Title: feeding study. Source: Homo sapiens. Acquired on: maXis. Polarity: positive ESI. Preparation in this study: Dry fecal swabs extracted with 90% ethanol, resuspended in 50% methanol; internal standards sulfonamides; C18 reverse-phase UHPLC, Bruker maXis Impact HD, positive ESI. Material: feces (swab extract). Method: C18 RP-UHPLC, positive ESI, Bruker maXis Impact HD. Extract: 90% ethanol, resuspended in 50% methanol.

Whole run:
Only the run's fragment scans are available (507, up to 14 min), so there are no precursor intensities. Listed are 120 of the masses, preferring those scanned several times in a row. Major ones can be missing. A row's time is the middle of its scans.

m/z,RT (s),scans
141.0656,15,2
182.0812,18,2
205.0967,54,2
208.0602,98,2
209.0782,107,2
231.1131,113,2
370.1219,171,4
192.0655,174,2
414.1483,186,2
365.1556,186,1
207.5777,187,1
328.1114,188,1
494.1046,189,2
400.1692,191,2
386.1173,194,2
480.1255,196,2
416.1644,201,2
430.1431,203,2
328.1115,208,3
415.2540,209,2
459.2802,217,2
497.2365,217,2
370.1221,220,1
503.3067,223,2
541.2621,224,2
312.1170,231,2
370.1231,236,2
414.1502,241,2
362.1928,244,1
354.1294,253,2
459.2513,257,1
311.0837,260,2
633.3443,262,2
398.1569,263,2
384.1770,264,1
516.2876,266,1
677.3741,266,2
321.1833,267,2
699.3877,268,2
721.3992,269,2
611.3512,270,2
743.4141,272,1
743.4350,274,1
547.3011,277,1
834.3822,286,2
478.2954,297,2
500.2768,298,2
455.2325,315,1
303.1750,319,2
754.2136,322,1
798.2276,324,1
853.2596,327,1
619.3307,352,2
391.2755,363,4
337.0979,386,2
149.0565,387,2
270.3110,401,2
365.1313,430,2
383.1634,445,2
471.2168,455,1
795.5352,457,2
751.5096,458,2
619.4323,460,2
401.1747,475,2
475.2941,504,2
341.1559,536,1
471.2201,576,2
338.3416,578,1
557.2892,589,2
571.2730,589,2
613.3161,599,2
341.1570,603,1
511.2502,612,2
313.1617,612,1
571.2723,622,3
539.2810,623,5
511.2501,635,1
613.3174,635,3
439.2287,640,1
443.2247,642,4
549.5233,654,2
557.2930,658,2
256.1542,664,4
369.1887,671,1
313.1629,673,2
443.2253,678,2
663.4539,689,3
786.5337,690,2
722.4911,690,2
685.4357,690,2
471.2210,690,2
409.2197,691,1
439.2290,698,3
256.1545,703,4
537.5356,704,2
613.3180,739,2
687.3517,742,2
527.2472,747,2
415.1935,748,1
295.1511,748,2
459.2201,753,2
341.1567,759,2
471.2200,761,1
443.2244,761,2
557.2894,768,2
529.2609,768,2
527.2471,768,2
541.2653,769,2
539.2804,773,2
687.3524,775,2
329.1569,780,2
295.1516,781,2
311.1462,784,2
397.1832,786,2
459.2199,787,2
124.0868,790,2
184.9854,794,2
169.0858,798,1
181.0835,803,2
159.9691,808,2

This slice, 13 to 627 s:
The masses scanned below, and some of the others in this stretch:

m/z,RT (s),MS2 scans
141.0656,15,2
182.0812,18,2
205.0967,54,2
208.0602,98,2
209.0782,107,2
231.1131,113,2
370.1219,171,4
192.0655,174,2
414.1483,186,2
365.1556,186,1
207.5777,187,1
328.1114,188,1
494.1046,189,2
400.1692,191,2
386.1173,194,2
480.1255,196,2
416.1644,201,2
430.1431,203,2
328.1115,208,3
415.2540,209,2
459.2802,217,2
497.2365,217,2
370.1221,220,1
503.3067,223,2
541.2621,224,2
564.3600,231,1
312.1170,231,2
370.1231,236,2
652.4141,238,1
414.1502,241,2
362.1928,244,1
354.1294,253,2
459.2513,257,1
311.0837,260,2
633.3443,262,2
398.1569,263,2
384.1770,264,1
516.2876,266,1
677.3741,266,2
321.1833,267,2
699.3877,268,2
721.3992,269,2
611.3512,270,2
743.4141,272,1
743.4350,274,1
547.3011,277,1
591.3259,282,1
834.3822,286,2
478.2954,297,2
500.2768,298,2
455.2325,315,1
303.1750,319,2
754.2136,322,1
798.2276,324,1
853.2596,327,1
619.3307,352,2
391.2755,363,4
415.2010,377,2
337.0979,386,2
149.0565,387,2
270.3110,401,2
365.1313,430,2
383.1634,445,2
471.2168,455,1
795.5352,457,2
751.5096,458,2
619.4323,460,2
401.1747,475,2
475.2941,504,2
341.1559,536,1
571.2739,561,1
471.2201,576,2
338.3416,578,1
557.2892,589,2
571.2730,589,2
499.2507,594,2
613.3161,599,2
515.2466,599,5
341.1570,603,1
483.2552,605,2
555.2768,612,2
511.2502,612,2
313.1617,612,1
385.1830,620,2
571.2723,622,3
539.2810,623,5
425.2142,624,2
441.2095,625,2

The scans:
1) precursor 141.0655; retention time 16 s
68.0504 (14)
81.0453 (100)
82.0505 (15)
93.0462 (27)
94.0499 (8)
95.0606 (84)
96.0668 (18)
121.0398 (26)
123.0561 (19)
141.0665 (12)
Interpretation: Peaks explained: 95.0606 C5H7N2+, 81.0453 C4H5N2+. [M+H]+ of C6H8N2O2; best candidate, uncertain: imidazole propionate, O=C(O)CCc1c[nH]cn1. Estimated probability 0.69. Class: Azoles.
Chance of each structure for C6H8N2O2 [M+H]+:
- imidazole propionate, O=C(O)CCc1c[nH]cn1: 0.69
- not listed: 0.31

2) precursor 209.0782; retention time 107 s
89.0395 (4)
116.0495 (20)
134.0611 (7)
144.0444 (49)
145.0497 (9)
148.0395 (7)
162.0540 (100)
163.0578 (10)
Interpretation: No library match. No confident formula.

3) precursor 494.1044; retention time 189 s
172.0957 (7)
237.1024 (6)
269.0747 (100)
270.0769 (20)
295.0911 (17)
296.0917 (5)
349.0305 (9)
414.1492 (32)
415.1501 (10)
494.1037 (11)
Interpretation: Peaks explained: 414.1492 C21H24N3O4S+, 172.0957 C8H14NO3+. Ion C21H24N3O7S2+, likely [M+H]+ of C21H23N3O7S2; structure open. Estimated probability 0.81.

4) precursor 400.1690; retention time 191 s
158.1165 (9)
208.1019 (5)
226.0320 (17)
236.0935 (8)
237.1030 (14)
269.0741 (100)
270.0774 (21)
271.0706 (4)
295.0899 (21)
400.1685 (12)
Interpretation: Assigned product ions: 295.0899 C17H15N2OS+, 269.0741 C15H13N2OS+, 226.0320 C13H8NOS+. [M+H]+ of C21H25N3O3S; best candidate, uncertain: 7-Hydroxy Quetiapine, OCCOCCN1CCN(C2=Nc3ccc(O)cc3Sc3ccccc32)CC1. Estimated probability 0.68.
Chance of each structure for C21H25N3O3S [M+H]+:
- 7-Hydroxy Quetiapine, OCCOCCN1CCN(C2=Nc3ccc(O)cc3Sc3ccccc32)CC1: 0.68
- Quetiapine Sulfoxide, [O-][S+]1c2ccccc2N=C(N2CCN(CCOCCO)CC2)c2ccccc21: 0.06
- OCCOCCN1CCN(C2=Nc3cc(O)ccc3Sc3ccccc32)CC1: 0.04
- not listed: 0.22

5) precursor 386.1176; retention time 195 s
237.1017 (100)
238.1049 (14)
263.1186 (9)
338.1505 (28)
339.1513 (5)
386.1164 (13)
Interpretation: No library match. Tentative formulas, best first: C19H20N3O4S+ 0.58. The first would be C19H19N3O4S as [M+H]+.

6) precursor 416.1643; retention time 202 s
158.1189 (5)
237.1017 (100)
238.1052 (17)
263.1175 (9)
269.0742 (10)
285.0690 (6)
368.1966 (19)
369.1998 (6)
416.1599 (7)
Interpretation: Fragments: 368.1966 C21H26N3O3+, 285.0690 C15H13N2O2S+, 269.0742 C15H13N2OS+, 263.1175 C17H15N2O+. [M+H]+ of C21H25N3O4S; best candidate, uncertain: O=S1c2cc(O)ccc2N=C(N2CCN(CCOCCO)CC2)c2ccccc21. Estimated probability 0.53. Class: Benzothiazepines.
Chance of each structure for C21H25N3O4S [M+H]+:
- O=S1c2cc(O)ccc2N=C(N2CCN(CCOCCO)CC2)c2ccccc21: 0.53
- O=S1c2ccccc2N=C(N2CCN(CCOCCO)CC2)c2cc(O)ccc21 (in silico): 0.03
- not listed: 0.44

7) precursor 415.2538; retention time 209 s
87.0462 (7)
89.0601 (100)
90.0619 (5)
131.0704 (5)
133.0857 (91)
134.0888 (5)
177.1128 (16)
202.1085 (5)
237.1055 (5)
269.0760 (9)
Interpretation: [M+H]+ of C18H38O10, probably Nonaethylene glycol, OCCOCCOCCOCCOCCOCCOCCOCCOCCO. Estimated probability 0.90. Class: Organooxygen compounds. A better scan would help confirm this.
Chance of each structure for C18H38O10 [M+H]+:
- Nonaethylene glycol, OCCOCCOCCOCCOCCOCCOCCOCCOCCO: 0.90
- not listed: 0.10

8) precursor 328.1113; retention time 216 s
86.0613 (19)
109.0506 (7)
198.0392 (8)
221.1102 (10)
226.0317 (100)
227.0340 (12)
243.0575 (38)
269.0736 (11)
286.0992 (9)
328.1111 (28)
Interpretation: Fragments: 243.0575 C13H11N2OS+, 226.0317 C13H8NOS+. Ion C17H18N3O2S+, likely [M+H]+ of C17H17N3O2S; structure open. Estimated probability 0.89.

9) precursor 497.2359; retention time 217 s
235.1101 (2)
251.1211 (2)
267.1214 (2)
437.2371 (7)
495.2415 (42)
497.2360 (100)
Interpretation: Best ion formula, uncertain: C20H42KO11+. This ion alone may not settle the call.

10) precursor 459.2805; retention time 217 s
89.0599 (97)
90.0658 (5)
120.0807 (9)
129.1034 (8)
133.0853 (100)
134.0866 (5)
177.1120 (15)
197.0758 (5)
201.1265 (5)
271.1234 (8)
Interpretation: Assigned product ions: 177.1120 C8H17O4+, 133.0853 C6H13O3+, 89.0599 C4H9O2+. [M+H]+ of C20H42O11; best candidate, uncertain: decaethylene glycol, OCCOCCOCCOCCOCCOCCOCCOCCOCCOCCO. Estimated probability 0.68.
Chance of each structure for C20H42O11 [M+H]+:
- decaethylene glycol, OCCOCCOCCOCCOCCOCCOCCOCCOCCOCCO: 0.68
- not listed: 0.32

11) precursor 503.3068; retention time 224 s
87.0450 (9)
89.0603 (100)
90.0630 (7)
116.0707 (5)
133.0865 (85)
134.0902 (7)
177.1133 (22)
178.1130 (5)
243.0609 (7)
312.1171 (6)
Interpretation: [M+H]+ of C22H46O12, probably undecaethylene glycol, OCCOCCOCCOCCOCCOCCOCCOCCOCCOCCOCCO. Estimated probability 0.79. Class: Organooxygen compounds. A better scan would help confirm this.
Chance of each structure for C22H46O12 [M+H]+:
- undecaethylene glycol, OCCOCCOCCOCCOCCOCCOCCOCCOCCOCCOCCO: 0.79
- not listed: 0.21

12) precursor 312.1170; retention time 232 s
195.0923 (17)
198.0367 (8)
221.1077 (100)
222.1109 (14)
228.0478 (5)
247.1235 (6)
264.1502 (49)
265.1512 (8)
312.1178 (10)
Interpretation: [M+H]+ of C17H17N3OS, probably 6-piperazin-1-ylbenzo[b][1,4]benzothiazepine 11-oxide, O=S1c2ccccc2N=C(N2CCNCC2)c2ccccc21. Estimated probability 0.75. Class: Benzothiazepines.
Chance of each structure for C17H17N3OS [M+H]+:
- 6-piperazin-1-ylbenzo[b][1,4]benzothiazepine 11-oxide, O=S1c2ccccc2N=C(N2CCNCC2)c2ccccc21: 0.75
- not listed: 0.25

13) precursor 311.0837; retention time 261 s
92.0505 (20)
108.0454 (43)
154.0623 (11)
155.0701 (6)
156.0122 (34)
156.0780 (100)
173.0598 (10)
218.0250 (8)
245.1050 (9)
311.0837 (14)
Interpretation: Ion formula C12H15N4O4S+; adduct and structure open. A better scan would help confirm this. Estimated probability 0.90.

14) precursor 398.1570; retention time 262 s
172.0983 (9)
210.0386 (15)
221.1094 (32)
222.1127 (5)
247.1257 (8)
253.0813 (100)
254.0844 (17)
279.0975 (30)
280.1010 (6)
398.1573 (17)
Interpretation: [M+H]+ of C21H23N3O3S, probably O=C(O)COCCN1CCN(C2=Nc3ccccc3Sc3ccccc32)CC1. Estimated probability 0.74.
Chance of each structure for C21H23N3O3S [M+H]+:
- O=C(O)COCCN1CCN(C2=Nc3ccccc3Sc3ccccc32)CC1: 0.74
- not listed: 0.26

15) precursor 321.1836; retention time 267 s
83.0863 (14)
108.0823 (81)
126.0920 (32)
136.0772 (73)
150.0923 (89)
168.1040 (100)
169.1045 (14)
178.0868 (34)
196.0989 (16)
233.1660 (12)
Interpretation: Ion C17H25N2O4+, likely [M+H]+ of C17H24N2O4; structure open. Estimated probability 0.87.

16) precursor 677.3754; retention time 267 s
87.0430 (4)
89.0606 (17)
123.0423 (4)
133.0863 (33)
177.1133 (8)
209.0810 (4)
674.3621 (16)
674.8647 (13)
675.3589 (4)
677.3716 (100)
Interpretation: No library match. No confident formula. By mass alone: 89.0606 C4H9O2+, 87.0430 C4H7O2+.

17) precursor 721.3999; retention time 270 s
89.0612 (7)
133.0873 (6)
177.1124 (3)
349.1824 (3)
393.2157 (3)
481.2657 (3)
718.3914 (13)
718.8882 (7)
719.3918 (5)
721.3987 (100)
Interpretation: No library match. No confident formula. By mass alone: 89.0612 C4H9O2+.

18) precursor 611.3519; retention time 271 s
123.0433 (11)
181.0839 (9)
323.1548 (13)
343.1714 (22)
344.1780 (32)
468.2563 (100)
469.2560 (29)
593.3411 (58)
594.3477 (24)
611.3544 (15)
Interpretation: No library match. Tentative formulas, best first: C31H51N2O10+ 0.60. Precursor loses H2O to 593.3411.

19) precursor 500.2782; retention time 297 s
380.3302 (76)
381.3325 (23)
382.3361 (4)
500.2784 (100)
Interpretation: Best ion formula, uncertain: C27H43NNaO4S+. Estimated probability 0.64.
Chance of each structure for C27H43NO4S [M+Na]+:
- CC1CCC2C(C)C3C(CC4C5CC=C6CC(OS(=O)(=O)O)CCC6(C)C5CCC43C)N2C1 (in silico): 0.12
- not listed: 0.88

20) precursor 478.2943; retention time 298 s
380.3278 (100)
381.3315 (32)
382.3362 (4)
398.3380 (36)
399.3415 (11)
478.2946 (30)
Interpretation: Best ion formula, uncertain: C27H44NO4S+.

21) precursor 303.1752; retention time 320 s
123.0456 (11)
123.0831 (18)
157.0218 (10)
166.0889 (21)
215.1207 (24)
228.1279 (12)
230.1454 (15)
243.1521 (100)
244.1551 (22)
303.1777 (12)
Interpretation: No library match. No confident formula. Precursor loses C2H4O2 to 243.1521.

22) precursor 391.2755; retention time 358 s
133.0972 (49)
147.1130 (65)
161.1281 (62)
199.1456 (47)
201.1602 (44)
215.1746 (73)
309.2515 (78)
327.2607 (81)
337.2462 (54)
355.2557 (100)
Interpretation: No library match. No confident formula. Precursor loses 2 H2O to 355.2557, 3 H2O to 337.2462, CH2O2 + H2O to 327.2607.

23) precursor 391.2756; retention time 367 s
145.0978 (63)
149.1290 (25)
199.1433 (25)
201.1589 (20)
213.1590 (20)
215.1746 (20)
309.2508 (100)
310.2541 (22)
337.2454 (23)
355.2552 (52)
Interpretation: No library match. No confident formula. Precursor loses 2 H2O to 355.2552, 3 H2O to 337.2454.

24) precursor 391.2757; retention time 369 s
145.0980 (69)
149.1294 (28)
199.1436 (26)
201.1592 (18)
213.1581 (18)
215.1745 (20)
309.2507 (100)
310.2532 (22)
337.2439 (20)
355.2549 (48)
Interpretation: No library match. No confident formula. Precursor loses 2 H2O to 355.2549, 3 H2O to 337.2439.

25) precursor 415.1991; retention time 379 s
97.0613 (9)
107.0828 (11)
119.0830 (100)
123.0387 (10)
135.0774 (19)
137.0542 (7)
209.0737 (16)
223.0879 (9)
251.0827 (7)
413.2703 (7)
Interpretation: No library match. Tentative formulas, best first: C19H32N2O6P+ 0.23.

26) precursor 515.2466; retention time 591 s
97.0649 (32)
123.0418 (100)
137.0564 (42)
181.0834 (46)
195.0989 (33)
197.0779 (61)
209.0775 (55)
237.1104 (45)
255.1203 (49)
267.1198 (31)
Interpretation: Best ion formula, uncertain: C21H35N6O9+. This spectrum alone may not be enough to confirm it. Estimated probability 0.66.

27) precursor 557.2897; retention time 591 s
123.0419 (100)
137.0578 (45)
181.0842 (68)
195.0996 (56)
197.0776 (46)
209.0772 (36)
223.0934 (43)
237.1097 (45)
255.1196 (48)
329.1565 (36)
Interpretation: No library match. Tentative formulas, best first: C26H46NaO11+ 0.09.

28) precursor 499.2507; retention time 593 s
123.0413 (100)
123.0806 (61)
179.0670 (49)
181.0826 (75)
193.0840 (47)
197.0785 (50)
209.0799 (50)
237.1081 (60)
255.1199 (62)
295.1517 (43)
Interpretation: Best ion formula, uncertain: C23H40NaO10+. Estimated probability 0.56.

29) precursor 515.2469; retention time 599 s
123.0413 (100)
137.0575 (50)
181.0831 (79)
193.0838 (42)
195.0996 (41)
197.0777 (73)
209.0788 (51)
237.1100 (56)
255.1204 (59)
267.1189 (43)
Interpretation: Best ion formula, uncertain: C21H35N6O9+. This spectrum alone may not be enough to confirm it. Estimated probability 0.60.

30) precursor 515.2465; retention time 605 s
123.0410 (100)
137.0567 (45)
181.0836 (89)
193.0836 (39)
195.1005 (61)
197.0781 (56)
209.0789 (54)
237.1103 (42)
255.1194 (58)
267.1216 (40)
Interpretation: Best ion formula, uncertain: C21H35N6O9+. This spectrum alone may not be enough to confirm it. Estimated probability 0.63.

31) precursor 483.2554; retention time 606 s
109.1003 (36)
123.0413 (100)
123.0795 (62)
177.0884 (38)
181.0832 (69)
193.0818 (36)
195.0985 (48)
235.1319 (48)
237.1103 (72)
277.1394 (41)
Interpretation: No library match. Tentative formulas, best first: C23H40NaO9+ 0.13.

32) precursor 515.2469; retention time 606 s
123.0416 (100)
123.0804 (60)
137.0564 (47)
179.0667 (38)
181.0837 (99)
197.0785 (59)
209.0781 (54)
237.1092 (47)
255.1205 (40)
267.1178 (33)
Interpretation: Best ion formula, uncertain: C21H35N6O9+. This spectrum alone may not be enough to confirm it. Estimated probability 0.55.

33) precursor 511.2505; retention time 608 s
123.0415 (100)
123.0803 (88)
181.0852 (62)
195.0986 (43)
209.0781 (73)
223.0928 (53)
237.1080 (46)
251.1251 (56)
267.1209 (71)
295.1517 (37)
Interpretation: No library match. Tentative formulas, best first: C24H40NaO10+ 0.14.

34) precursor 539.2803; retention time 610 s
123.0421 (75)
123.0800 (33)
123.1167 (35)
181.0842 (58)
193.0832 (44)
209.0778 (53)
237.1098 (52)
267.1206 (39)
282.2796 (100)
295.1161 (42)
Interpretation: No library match. No confident formula.

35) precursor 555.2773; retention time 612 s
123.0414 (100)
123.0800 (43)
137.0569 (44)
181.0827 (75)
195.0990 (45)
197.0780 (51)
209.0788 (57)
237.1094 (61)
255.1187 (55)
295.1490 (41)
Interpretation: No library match. Tentative formulas, best first: C26H44NaO11+ 0.12.

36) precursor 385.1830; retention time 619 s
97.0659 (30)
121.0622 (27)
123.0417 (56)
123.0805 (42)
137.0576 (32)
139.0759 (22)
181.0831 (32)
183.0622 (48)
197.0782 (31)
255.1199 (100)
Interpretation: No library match. Tentative formulas, best first: C17H30NaO8+ 0.14.

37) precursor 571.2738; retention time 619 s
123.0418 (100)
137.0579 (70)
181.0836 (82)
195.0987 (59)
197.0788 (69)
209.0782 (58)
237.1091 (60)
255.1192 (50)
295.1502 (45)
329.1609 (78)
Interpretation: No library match. Tentative formulas, best first: C26H44NaO12+ 0.10.

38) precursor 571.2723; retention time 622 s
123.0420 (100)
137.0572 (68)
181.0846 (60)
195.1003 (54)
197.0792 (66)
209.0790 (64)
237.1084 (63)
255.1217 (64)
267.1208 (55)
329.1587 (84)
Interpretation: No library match. Tentative formulas, best first: C26H44NaO12+ 0.11.

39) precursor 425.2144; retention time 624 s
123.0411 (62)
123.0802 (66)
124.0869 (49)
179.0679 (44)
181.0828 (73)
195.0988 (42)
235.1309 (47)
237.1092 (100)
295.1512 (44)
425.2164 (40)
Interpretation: Ion C20H34NaO8+, likely [M+Na]+ of C20H34O8; structure open. A better scan would help confirm this. Estimated probability 0.76.

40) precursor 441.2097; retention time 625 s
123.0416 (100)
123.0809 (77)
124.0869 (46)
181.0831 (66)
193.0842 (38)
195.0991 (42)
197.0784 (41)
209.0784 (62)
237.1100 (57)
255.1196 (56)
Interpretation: Ion C20H34NaO9+, likely [M+Na]+ of C20H34O9; structure open. A better scan would help confirm this. Estimated probability 0.79.

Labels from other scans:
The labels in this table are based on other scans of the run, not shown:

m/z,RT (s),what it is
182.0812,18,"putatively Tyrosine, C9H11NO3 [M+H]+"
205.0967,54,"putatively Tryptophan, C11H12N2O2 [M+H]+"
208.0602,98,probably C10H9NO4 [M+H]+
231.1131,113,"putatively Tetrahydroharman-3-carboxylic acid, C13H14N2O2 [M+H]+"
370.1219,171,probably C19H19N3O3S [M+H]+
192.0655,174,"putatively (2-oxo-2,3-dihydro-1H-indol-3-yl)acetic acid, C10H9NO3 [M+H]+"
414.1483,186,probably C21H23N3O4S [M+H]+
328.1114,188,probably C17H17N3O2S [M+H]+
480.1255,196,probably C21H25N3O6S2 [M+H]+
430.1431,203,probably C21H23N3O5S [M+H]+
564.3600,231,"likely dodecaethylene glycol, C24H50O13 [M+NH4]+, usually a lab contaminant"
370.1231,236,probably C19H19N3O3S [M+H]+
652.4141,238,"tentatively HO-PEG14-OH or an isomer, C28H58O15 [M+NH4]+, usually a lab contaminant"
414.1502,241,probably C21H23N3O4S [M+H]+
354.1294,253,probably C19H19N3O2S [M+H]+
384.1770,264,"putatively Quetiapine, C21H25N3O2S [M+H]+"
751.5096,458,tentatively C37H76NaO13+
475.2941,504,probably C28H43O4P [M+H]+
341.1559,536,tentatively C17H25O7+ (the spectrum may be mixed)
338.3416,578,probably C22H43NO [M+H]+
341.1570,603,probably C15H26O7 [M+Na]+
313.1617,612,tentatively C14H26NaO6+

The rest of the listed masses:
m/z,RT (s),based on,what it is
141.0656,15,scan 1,"tentatively imidazole propionate, C6H8N2O2 [M+H]+"
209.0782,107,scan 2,not assigned
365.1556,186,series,"probably a PEG-type polymer or detergent, one of a series with steps of C2H4O"
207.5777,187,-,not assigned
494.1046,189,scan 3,probably C21H23N3O7S2 [M+H]+
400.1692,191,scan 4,"tentatively 7-Hydroxy Quetiapine, C21H25N3O3S [M+H]+"
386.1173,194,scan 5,not assigned
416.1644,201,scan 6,"tentatively O=S1c2cc(O)ccc2N=C(N2CCN(CCOCCO)CC2)c2ccccc21, C21H25N3O4S [M+H]+"
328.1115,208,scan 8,probably C17H17N3O2S [M+H]+
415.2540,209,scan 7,"likely Nonaethylene glycol, C18H38O10 [M+H]+, usually a lab contaminant"
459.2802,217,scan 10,"tentatively decaethylene glycol, C20H42O11 [M+H]+, usually a lab contaminant"
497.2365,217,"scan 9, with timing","probably [M+K]+ of the molecule that gives 459.2802 (tentatively decaethylene glycol), usually a lab contaminant"
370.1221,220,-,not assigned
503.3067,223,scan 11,"likely undecaethylene glycol, C22H46O12 [M+H]+, usually a lab contaminant"
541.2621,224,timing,"probably [M+K]+ of the molecule that gives 503.3067 (likely undecaethylene glycol), usually a lab contaminant"
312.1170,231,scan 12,"likely 6-piperazin-1-ylbenzo[b][1,4]benzothiazepine 11-oxide, C17H17N3OS [M+H]+"
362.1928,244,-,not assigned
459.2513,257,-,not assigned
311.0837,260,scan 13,probably C12H15N4O4S+
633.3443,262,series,"probably a PEG-type polymer or detergent, one of a series with steps of C2H4O"
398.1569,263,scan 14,"likely O=C(O)COCCN1CCN(C2=Nc3ccccc3Sc3ccccc32)CC1, C21H23N3O3S [M+H]+"
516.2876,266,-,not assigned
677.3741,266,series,"probably a PEG-type polymer or detergent, one of a series with steps of C2H4O"
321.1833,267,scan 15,probably C17H24N2O4 [M+H]+
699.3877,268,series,"probably a PEG-type polymer or detergent, one of a series with steps of C2H4O"
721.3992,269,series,"probably a PEG-type polymer or detergent, one of a series with steps of C2H4O"
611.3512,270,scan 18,not assigned
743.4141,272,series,"probably a PEG-type polymer or detergent, one of a series with steps of C2H4O"
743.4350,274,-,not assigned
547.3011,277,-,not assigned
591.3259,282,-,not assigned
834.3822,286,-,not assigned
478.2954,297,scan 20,tentatively C27H44NO4S+
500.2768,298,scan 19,tentatively C27H43NNaO4S+
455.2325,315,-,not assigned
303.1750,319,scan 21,not assigned
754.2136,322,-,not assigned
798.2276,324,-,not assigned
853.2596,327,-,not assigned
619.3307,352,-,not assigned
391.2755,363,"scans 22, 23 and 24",not assigned
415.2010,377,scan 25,not assigned
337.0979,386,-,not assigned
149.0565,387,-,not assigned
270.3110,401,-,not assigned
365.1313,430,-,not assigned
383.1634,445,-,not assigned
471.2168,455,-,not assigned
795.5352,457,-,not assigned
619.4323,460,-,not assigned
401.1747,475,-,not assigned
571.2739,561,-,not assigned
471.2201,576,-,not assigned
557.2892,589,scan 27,not assigned
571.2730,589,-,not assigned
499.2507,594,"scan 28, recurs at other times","tentatively C23H40NaO10+ (perhaps background, or a peak's tail)"
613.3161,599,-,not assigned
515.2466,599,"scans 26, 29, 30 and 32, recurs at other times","tentatively C21H35N6O9+ (perhaps background, or a peak's tail)"
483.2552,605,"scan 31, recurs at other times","not assigned (perhaps background, or a peak's tail)"
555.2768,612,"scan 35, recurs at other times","not assigned (perhaps background, or a peak's tail)"
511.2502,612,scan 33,not assigned
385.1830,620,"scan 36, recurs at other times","not assigned (perhaps background, or a peak's tail)"
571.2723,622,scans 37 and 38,not assigned
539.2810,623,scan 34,not assigned
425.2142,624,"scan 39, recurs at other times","probably C20H34O8 [M+Na]+ (perhaps background, or a peak's tail)"
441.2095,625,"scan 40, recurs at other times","probably C20H34O9 [M+Na]+ (perhaps background, or a peak's tail)"

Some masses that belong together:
- At 217 s, 2 masses probably come from one molecule, tentatively decaethylene glycol (C20H42O11), usually a lab contaminant: 459.2802 [M+H]+ and 497.2365 [M+K]+.
- At 223 s, 2 masses probably come from one molecule, likely undecaethylene glycol (C22H46O12), usually a lab contaminant: 503.3067 [M+H]+ and 541.2621 [M+K]+.